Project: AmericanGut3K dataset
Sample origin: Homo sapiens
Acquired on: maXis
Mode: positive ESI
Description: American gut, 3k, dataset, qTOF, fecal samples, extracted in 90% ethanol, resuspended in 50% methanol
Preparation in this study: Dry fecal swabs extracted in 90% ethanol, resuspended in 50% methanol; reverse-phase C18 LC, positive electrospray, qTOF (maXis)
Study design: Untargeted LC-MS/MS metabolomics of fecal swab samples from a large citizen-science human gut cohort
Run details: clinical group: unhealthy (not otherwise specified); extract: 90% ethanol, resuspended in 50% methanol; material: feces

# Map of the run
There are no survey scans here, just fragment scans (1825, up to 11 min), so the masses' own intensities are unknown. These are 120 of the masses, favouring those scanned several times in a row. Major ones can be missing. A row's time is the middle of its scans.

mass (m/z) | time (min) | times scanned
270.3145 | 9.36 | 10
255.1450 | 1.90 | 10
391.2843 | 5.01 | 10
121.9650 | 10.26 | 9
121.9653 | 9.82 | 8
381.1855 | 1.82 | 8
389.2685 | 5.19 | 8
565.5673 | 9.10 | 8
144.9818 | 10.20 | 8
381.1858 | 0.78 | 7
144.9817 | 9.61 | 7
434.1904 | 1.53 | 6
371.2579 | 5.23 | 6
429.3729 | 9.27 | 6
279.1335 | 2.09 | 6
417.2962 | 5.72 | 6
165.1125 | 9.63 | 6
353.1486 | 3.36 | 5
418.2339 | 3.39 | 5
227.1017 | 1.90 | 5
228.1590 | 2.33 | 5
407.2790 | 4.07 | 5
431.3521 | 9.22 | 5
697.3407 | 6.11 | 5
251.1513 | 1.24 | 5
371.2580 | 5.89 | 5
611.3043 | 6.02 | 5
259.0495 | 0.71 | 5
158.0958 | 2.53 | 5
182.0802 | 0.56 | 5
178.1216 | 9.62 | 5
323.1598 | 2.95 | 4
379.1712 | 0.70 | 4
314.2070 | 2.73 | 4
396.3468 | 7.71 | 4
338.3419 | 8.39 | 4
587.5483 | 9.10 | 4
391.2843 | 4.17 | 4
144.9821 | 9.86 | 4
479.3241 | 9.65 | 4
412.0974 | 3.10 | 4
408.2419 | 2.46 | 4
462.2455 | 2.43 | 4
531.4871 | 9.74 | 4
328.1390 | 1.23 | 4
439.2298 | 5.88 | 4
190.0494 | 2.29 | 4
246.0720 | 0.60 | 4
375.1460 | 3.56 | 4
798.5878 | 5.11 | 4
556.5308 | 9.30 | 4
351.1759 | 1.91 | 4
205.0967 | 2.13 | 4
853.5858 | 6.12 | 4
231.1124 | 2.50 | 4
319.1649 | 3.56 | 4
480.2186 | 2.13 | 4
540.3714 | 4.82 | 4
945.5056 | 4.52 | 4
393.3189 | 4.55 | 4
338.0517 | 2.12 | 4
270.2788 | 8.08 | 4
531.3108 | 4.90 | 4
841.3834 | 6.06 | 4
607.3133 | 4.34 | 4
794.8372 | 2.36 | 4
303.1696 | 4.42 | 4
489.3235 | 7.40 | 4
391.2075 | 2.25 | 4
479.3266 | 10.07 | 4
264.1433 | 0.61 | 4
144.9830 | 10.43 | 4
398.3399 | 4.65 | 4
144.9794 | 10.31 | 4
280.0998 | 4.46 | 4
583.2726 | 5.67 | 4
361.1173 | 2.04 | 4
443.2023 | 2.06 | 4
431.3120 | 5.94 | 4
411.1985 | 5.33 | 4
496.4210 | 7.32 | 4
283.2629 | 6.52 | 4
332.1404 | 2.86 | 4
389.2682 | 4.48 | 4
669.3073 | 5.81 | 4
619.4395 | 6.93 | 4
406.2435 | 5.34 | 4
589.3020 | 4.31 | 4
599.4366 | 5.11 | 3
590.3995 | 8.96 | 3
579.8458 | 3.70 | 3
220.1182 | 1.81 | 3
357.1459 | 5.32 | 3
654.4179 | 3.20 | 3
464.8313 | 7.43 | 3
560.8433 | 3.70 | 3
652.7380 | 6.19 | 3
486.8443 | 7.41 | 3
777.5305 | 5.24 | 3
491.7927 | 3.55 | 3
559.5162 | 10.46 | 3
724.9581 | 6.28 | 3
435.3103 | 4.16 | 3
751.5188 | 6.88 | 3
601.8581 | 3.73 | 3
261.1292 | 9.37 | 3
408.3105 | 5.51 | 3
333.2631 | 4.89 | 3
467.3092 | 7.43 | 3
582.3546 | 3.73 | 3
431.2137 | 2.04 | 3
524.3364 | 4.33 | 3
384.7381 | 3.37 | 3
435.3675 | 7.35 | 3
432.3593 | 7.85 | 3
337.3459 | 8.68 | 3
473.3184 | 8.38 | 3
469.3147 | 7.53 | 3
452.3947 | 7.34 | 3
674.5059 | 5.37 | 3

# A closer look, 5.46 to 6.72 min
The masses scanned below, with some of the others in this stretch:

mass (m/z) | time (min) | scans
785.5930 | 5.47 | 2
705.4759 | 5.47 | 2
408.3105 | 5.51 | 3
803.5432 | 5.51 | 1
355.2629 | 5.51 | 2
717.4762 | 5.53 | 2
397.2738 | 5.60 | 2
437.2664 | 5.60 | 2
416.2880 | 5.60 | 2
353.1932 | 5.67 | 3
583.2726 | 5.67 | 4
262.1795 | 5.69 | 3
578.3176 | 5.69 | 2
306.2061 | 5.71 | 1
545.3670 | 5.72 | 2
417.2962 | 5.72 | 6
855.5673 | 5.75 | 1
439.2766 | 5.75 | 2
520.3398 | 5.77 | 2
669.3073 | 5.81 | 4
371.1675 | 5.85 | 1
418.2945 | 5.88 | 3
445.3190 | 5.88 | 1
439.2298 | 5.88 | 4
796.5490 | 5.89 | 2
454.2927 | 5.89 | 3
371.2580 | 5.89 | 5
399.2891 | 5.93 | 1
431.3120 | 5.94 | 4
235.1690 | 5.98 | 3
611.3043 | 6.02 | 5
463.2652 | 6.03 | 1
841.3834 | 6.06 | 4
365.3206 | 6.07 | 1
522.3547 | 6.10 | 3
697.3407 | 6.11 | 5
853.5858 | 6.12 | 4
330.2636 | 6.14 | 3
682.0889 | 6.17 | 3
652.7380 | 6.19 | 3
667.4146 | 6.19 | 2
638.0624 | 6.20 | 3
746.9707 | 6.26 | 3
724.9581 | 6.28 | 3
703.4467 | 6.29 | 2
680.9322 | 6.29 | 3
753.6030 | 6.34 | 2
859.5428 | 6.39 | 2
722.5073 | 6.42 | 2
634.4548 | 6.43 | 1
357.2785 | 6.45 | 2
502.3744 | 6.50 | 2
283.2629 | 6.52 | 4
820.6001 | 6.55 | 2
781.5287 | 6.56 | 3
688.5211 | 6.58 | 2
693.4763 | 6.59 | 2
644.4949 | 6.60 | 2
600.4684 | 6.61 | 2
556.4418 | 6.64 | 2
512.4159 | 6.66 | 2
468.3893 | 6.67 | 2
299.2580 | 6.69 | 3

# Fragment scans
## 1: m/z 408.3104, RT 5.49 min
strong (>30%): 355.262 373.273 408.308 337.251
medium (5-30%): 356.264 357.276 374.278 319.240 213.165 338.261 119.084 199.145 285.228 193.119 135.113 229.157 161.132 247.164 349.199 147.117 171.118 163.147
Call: [M+NH4]+ of C24H38O4; a weak lead is 7alpha-hydroxy-3-oxo-5beta-cholan-24-oate, CC(CCC(=O)O)C1CCC2C3C(O)CC4CC(=O)CCC4(C)C3CCC12C or something close to it. Class: Steroids and steroid derivatives.
Chance of each structure for C24H38O4 [M+NH4]+:
- 0.40 7alpha-hydroxy-3-oxo-5beta-cholan-24-oate, CC(CCC(=O)O)C1CCC2C3C(O)CC4CC(=O)CCC4(C)C3CCC12C
- 0.24 12alpha-hydroxy-3-oxo-5beta-cholan-24-oate, CC(CCC(=O)O)C1CCC2C3CCC4CC(=O)CCC4(C)C3CC(O)C12C
- 0.06 3beta-Hydroxy-11-oxo-5beta-cholan-24-oic Acid, CC(CCC(=O)O)C1CCC2C3CCC4CC(O)CCC4(C)C3C(=O)CC12C
- 0.05 CC(CCC(=O)O)C1CCC2C3CC(=O)C4CC(O)CCC4(C)C3CCC12C
- 0.25 not listed

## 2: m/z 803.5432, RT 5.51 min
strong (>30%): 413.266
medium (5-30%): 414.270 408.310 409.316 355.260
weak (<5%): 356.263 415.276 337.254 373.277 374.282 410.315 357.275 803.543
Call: Comes out with scan 1, and together they fit one molecule, C24H38O4, as [M+NH4]+ there and [2M+Na]+ here. The ion is then C48H76NaO8+.

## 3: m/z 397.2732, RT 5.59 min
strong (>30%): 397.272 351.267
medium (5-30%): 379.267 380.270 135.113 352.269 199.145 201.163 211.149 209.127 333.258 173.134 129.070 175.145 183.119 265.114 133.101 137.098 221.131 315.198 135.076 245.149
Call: Fragment formulas: 351.267 C25H35O+, 333.258 C25H33+, 211.149 C16H19+, 201.163 C15H21+, 133.101 C10H13+, 129.070 C10H9+. Ion formula C26H37O3+; adduct and structure open.

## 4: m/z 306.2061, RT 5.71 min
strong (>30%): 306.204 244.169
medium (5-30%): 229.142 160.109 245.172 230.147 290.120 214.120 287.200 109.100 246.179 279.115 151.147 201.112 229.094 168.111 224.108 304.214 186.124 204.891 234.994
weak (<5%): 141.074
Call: Ion C18H28NO3+, likely [M+H]+ of C18H27NO3; structure open. Class: Piperidines.
Chance of each structure for C18H27NO3 [M+H]+:
- 0.47 Droxypropine, CCC(=O)C1(c2ccccc2)CCN(CCOCCO)CC1
- 0.53 not listed

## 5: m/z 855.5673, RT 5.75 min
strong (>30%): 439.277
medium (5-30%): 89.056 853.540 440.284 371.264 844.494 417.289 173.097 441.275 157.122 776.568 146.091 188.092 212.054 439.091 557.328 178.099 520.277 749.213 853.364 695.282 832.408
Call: Ion C42H80N4NaO12+, likely [2M+Na]+ of C21H40N2O6; structure open. This ion alone may not settle the call.

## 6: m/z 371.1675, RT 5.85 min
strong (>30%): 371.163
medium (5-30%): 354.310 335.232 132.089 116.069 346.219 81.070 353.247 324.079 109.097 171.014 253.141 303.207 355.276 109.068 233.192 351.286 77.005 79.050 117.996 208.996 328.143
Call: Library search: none. Formula: undetermined. Low-mass fragments fit 81.070 C6H9+.

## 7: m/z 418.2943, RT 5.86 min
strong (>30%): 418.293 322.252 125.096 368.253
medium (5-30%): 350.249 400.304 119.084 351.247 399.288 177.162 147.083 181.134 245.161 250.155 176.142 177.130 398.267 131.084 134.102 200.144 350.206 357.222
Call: Fragments: 322.252 C23H32N+, 125.096 C8H13O+. Ion formula probably C25H40NO4+.

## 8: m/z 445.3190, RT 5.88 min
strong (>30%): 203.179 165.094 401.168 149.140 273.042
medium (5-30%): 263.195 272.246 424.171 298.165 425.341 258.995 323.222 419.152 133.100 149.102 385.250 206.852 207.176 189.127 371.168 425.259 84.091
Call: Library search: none. Formula: undetermined. Low-mass fragments fit 149.140 C5H17N4O+.

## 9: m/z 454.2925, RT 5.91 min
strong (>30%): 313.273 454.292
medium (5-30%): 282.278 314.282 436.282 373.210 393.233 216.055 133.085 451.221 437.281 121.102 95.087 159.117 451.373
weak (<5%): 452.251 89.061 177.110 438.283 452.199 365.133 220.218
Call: Fragments: 436.282 C21H43NO6P+, 313.273 C19H37O3+, 282.278 C18H36NO+. lysophosphatidylethanolamine; LPE 16:0; C21H44NO7P; [M+H]+.

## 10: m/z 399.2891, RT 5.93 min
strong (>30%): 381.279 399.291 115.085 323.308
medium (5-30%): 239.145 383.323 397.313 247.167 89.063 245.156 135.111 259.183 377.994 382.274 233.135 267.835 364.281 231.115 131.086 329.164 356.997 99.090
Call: Fragment formulas: 381.279 C26H37O2+, 247.167 C16H23O2+. Ion formula C26H39O3+; adduct and structure open. Much of the strong signal is not assigned to this ion.

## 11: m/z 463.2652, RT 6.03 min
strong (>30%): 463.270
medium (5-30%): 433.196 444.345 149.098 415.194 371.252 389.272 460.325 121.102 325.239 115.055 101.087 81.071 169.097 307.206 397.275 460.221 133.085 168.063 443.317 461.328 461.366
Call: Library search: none. Formula: undetermined. Low-mass fragments fit 121.102 C9H13+, 115.055 C9H7+.

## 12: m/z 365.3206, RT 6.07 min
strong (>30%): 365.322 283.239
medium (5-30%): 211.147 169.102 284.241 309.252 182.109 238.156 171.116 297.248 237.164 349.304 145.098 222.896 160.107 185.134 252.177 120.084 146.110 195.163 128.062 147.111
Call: Ion formula probably C27H41+. The call may need more than this one scan.

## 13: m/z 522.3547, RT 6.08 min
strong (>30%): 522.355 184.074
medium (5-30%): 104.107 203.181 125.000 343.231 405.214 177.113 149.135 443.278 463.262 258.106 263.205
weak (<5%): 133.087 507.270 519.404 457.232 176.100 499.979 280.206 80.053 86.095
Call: Fragments: 280.206 C20H26N+, 184.074 C5H15NO4P+, 125.000 C2H6O4P+, 104.107 C5H14NO+. LPC 18:1, C26H52NO7P, [M+H]+; lysophosphatidylcholine by its class-specific fragments.

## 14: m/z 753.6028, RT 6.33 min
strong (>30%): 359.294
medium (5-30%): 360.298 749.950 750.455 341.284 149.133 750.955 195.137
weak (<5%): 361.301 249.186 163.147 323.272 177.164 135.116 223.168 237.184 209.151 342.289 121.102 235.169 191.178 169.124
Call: Fragment formulas: 359.294 C24H39O2+, 341.284 C24H37O+, 195.137 C12H19O2+, 149.133 C11H17+. Ion formula C48H81O6+; adduct and structure open. Class: Steroids and steroid derivatives.

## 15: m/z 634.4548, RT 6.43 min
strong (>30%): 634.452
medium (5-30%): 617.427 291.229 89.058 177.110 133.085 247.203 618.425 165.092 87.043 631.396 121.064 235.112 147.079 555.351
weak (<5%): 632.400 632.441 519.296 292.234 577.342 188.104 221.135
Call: Fragments: 617.427 C33H61O10+, 291.229 C19H31O2+, 133.085 C6H13O3+, 89.058 C4H9O2+. [M+NH4]+ of C33H60O10: Nonoxynol-9, CCCCCCCCCc1ccc(OCCOCCOCCOCCOCCOCCOCCOCCOCCO)cc1, or an isomer much like it.
Chance of each structure for C33H60O10 [M+NH4]+:
- 0.36 Nonoxynol-9, CCCCCCCCCc1ccc(OCCOCCOCCOCCOCCOCCOCCOCCOCCO)cc1
- 0.06 CCC(C)CC(C)(CC)c1ccc(OCCOCCOCCOCCOCCOCCOCCOCCOCCO)cc1
- 0.05 CCCCCCC(C)(C)c1ccc(OCCOCCOCCOCCOCCOCCOCCOCCOCCO)cc1
- 0.53 not listed

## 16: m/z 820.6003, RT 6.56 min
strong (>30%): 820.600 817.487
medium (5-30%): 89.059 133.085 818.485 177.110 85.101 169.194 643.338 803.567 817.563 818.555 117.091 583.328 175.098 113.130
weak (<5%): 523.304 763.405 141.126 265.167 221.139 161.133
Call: Fragments: 177.110 C8H17O4+, 133.085 C6H13O3+, 89.059 C4H9O2+. Ion formula probably C40H86NO15+.

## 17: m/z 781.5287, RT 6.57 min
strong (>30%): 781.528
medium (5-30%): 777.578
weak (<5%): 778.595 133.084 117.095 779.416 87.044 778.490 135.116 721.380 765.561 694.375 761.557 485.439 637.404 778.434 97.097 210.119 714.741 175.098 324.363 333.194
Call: Ion formula probably C38H78NaO14+. This ion alone may not settle the call.

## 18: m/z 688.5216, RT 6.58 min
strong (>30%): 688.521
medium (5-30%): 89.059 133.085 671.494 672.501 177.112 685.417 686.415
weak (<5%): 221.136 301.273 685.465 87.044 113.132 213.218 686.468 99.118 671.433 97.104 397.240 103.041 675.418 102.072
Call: Fragment formulas: 671.494 C34H71O12+, 301.273 C18H37O3+, 177.112 C8H17O4+, 133.085 C6H13O3+, 89.059 C4H9O2+, 87.044 C4H7O2+. Ion C34H74NO12+, likely [M+NH4]+ of C34H70O12; structure open. Class: Organooxygen compounds.
Chance of each structure for C34H70O12 [M+NH4]+:
- 0.48 CCCCCCCCCCCCOCCOCCOCCOCCOCCOCCOCCOCCOCCOCCOCCO
- 0.52 not listed

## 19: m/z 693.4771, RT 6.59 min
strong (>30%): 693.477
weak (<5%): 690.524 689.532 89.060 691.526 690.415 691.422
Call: Elutes with scan 18, and together they fit one molecule, C34H70O12, as [M+NH4]+ there and [M+Na]+ here. From this scan alone: Ion formula probably C36H69O12+. A better scan would help confirm this.

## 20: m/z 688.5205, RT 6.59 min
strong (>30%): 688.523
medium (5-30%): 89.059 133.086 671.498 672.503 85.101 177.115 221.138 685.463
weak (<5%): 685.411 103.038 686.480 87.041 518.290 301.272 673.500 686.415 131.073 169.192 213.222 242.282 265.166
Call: Assigned ions: 133.086 C6H13O3+, 89.059 C4H9O2+. Ion formula C34H74NO12+; adduct and structure open. Class: Organooxygen compounds.

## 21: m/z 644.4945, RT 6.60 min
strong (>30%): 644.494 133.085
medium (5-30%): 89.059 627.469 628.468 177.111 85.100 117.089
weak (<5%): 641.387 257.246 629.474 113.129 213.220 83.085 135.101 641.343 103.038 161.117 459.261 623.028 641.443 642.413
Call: Assigned ions: 133.085 C6H13O3+, 89.059 C4H9O2+. Ion C32H70NO11+, likely [M+NH4]+ of C32H66O11; structure open. Class: Organooxygen compounds.
Chance of each structure for C32H66O11 [M+NH4]+:
- 0.51 CCCCCCCCCCCCOCCOCCOCCOCCOCCOCCOCCOCCOCCOCCO
- 0.49 not listed

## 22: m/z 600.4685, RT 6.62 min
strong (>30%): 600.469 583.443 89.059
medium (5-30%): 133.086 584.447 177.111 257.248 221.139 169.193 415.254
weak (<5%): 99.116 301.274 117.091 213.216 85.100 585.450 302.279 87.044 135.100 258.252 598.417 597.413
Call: Assigned product ions: 583.443 C30H63O10+, 257.248 C16H33O2+, 221.139 C10H21O5+, 177.111 C8H17O4+, 133.086 C6H13O3+, 89.059 C4H9O2+. [M+NH4]+ of C30H62O10; a weak lead is Polidocanol, CCCCCCCCCCCCOCCOCCOCCOCCOCCOCCOCCOCCOCCO or something close to it.

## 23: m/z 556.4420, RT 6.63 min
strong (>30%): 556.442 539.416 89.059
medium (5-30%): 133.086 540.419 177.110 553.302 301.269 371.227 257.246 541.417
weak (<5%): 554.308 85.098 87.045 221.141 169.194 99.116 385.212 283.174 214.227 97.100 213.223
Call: Fragments: 539.416 C28H59O9+, 371.227 C16H35O9+, 257.246 C16H33O2+, 169.194 C12H25+, 133.086 C6H13O3+, 89.059 C4H9O2+. [M+NH4]+ of C28H58O9; a weak lead is Octaethylene glycol monododecyl ether, CCCCCCCCCCCCOCCOCCOCCOCCOCCOCCOCCOCCO or something close to it.

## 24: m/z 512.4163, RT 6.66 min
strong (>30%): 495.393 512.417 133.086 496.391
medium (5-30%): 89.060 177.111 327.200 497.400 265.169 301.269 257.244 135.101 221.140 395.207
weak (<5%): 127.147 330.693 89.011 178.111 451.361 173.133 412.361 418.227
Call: Ion formula probably C26H58NO8+. A better scan would help confirm this.

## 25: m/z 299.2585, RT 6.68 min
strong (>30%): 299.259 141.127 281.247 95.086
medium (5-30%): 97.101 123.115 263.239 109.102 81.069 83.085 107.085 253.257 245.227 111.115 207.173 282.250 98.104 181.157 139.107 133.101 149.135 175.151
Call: Fragment formulas: 281.247 C18H33O2+, 141.127 C9H17O+. Ion C18H35O3+, likely [M+H]+ of C18H34O3; structure open.
Chance of each structure for C18H34O3 [M+H]+:
- 0.25 10-Oxooctadecanoic acid, CCCCCCCCC(=O)CCCCCCCCC(=O)O
- 0.05 FA 18:1+1O, CCCCCCCCC1OC1CCCCCCCC(=O)O
- 0.70 not listed

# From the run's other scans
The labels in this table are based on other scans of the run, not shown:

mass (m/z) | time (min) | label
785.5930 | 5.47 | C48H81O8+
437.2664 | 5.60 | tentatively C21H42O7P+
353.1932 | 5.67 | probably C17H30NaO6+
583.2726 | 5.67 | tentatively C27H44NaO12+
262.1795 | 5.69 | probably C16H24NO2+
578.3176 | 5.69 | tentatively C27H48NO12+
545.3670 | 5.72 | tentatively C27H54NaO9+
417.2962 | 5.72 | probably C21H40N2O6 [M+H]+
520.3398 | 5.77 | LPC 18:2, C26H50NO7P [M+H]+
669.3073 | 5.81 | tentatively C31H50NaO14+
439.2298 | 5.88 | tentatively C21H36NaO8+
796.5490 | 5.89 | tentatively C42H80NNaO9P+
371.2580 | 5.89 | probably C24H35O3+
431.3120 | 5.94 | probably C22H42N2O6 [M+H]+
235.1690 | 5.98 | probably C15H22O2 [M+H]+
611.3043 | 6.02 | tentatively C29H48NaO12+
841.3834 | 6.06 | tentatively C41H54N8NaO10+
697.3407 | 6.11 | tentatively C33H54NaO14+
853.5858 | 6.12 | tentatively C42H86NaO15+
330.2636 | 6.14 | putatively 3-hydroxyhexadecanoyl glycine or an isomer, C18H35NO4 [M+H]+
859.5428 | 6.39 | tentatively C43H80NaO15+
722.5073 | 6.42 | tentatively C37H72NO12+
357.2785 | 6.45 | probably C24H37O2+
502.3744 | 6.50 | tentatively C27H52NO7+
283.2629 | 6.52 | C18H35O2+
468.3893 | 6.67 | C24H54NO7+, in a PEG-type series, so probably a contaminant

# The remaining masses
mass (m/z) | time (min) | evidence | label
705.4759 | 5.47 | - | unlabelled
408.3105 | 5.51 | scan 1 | tentatively 7alpha-hydroxy-3-oxo-5beta-cholan-24-oate or an isomer, C24H38O4 [M+NH4]+
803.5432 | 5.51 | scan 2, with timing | probably [2M+Na]+ of the molecule that gives 408.3105 (tentatively 7alpha-hydroxy-3-oxo-5beta-cholan-24-oate or an isomer)
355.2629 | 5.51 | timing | probably [M+H-2H2O]+ of the molecule that gives 408.3105 (tentatively 7alpha-hydroxy-3-oxo-5beta-cholan-24-oate or an isomer)
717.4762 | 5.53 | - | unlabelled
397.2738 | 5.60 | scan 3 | probably C26H37O3+
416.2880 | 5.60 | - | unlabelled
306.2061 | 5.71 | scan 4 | probably C18H27NO3 [M+H]+
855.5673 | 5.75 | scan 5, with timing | probably [2M+Na]+ of the molecule that gives 417.2962 (C21H40N2O6)
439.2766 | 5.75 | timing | probably [M+Na]+ of the molecule that gives 417.2962 (C21H40N2O6)
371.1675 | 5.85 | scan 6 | unlabelled
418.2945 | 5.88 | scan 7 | tentatively C25H40NO4+
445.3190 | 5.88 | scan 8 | unlabelled
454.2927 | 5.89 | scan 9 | LPE 16:0, C21H44NO7P [M+H]+
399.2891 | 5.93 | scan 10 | probably C26H39O3+ (the spectrum may be mixed)
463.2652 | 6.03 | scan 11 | unlabelled
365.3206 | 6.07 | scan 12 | tentatively C27H41+
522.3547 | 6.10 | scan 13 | LPC 18:1, C26H52NO7P [M+H]+
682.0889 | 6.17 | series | likely an ethoxylated polymer, in a series with steps of C2H4O
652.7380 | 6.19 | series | likely an ethoxylated polymer, in a series with steps of C2H4O
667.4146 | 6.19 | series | likely an ethoxylated polymer, in a series with steps of C2H4O
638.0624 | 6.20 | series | likely an ethoxylated polymer, in a series with steps of C2H4O
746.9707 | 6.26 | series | likely an ethoxylated polymer, in a series with steps of C2H4O
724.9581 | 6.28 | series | likely an ethoxylated polymer, in a series with steps of C2H4O
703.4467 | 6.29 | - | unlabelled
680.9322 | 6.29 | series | likely an ethoxylated polymer, in a series with steps of C2H4O
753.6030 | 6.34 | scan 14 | C48H81O6+
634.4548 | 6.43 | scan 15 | Nonoxynol-9 or an isomer, C33H60O10 [M+NH4]+, usually a lab contaminant
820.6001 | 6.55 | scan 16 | tentatively C40H86NO15+, in a PEG-type series, so probably a contaminant
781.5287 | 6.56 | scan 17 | tentatively C38H78NaO14+
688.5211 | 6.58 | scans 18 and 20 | probably C34H70O12 [M+NH4]+, in a PEG-type series, so probably a contaminant
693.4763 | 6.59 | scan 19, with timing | tentatively C36H69O12+, though it may just be [M+Na]+ of the molecule that gives 688.5211 (C34H70O12)
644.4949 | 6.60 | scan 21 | probably C32H66O11 [M+NH4]+, in a PEG-type series, so probably a contaminant
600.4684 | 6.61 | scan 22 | tentatively Polidocanol or an isomer, C30H62O10 [M+NH4]+, usually a lab contaminant
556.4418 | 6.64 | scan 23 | tentatively Octaethylene glycol monododecyl ether or an isomer, C28H58O9 [M+NH4]+, usually a lab contaminant
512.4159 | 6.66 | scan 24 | tentatively C26H58NO8+, in a PEG-type series, so probably a contaminant
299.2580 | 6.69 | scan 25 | probably C18H34O3 [M+H]+

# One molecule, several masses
- At 5.51 min, 3 masses probably come from one molecule, tentatively 7alpha-hydroxy-3-oxo-5beta-cholan-24-oate or an isomer (C24H38O4): 408.3105 [M+NH4]+, 355.2629 [M+H-2H2O]+ and 803.5432 [2M+Na]+.
- At 5.72 min, 3 masses probably come from one molecule, C21H40N2O6: 417.2962 [M+H]+, 439.2766 [M+Na]+ and 855.5673 [2M+Na]+.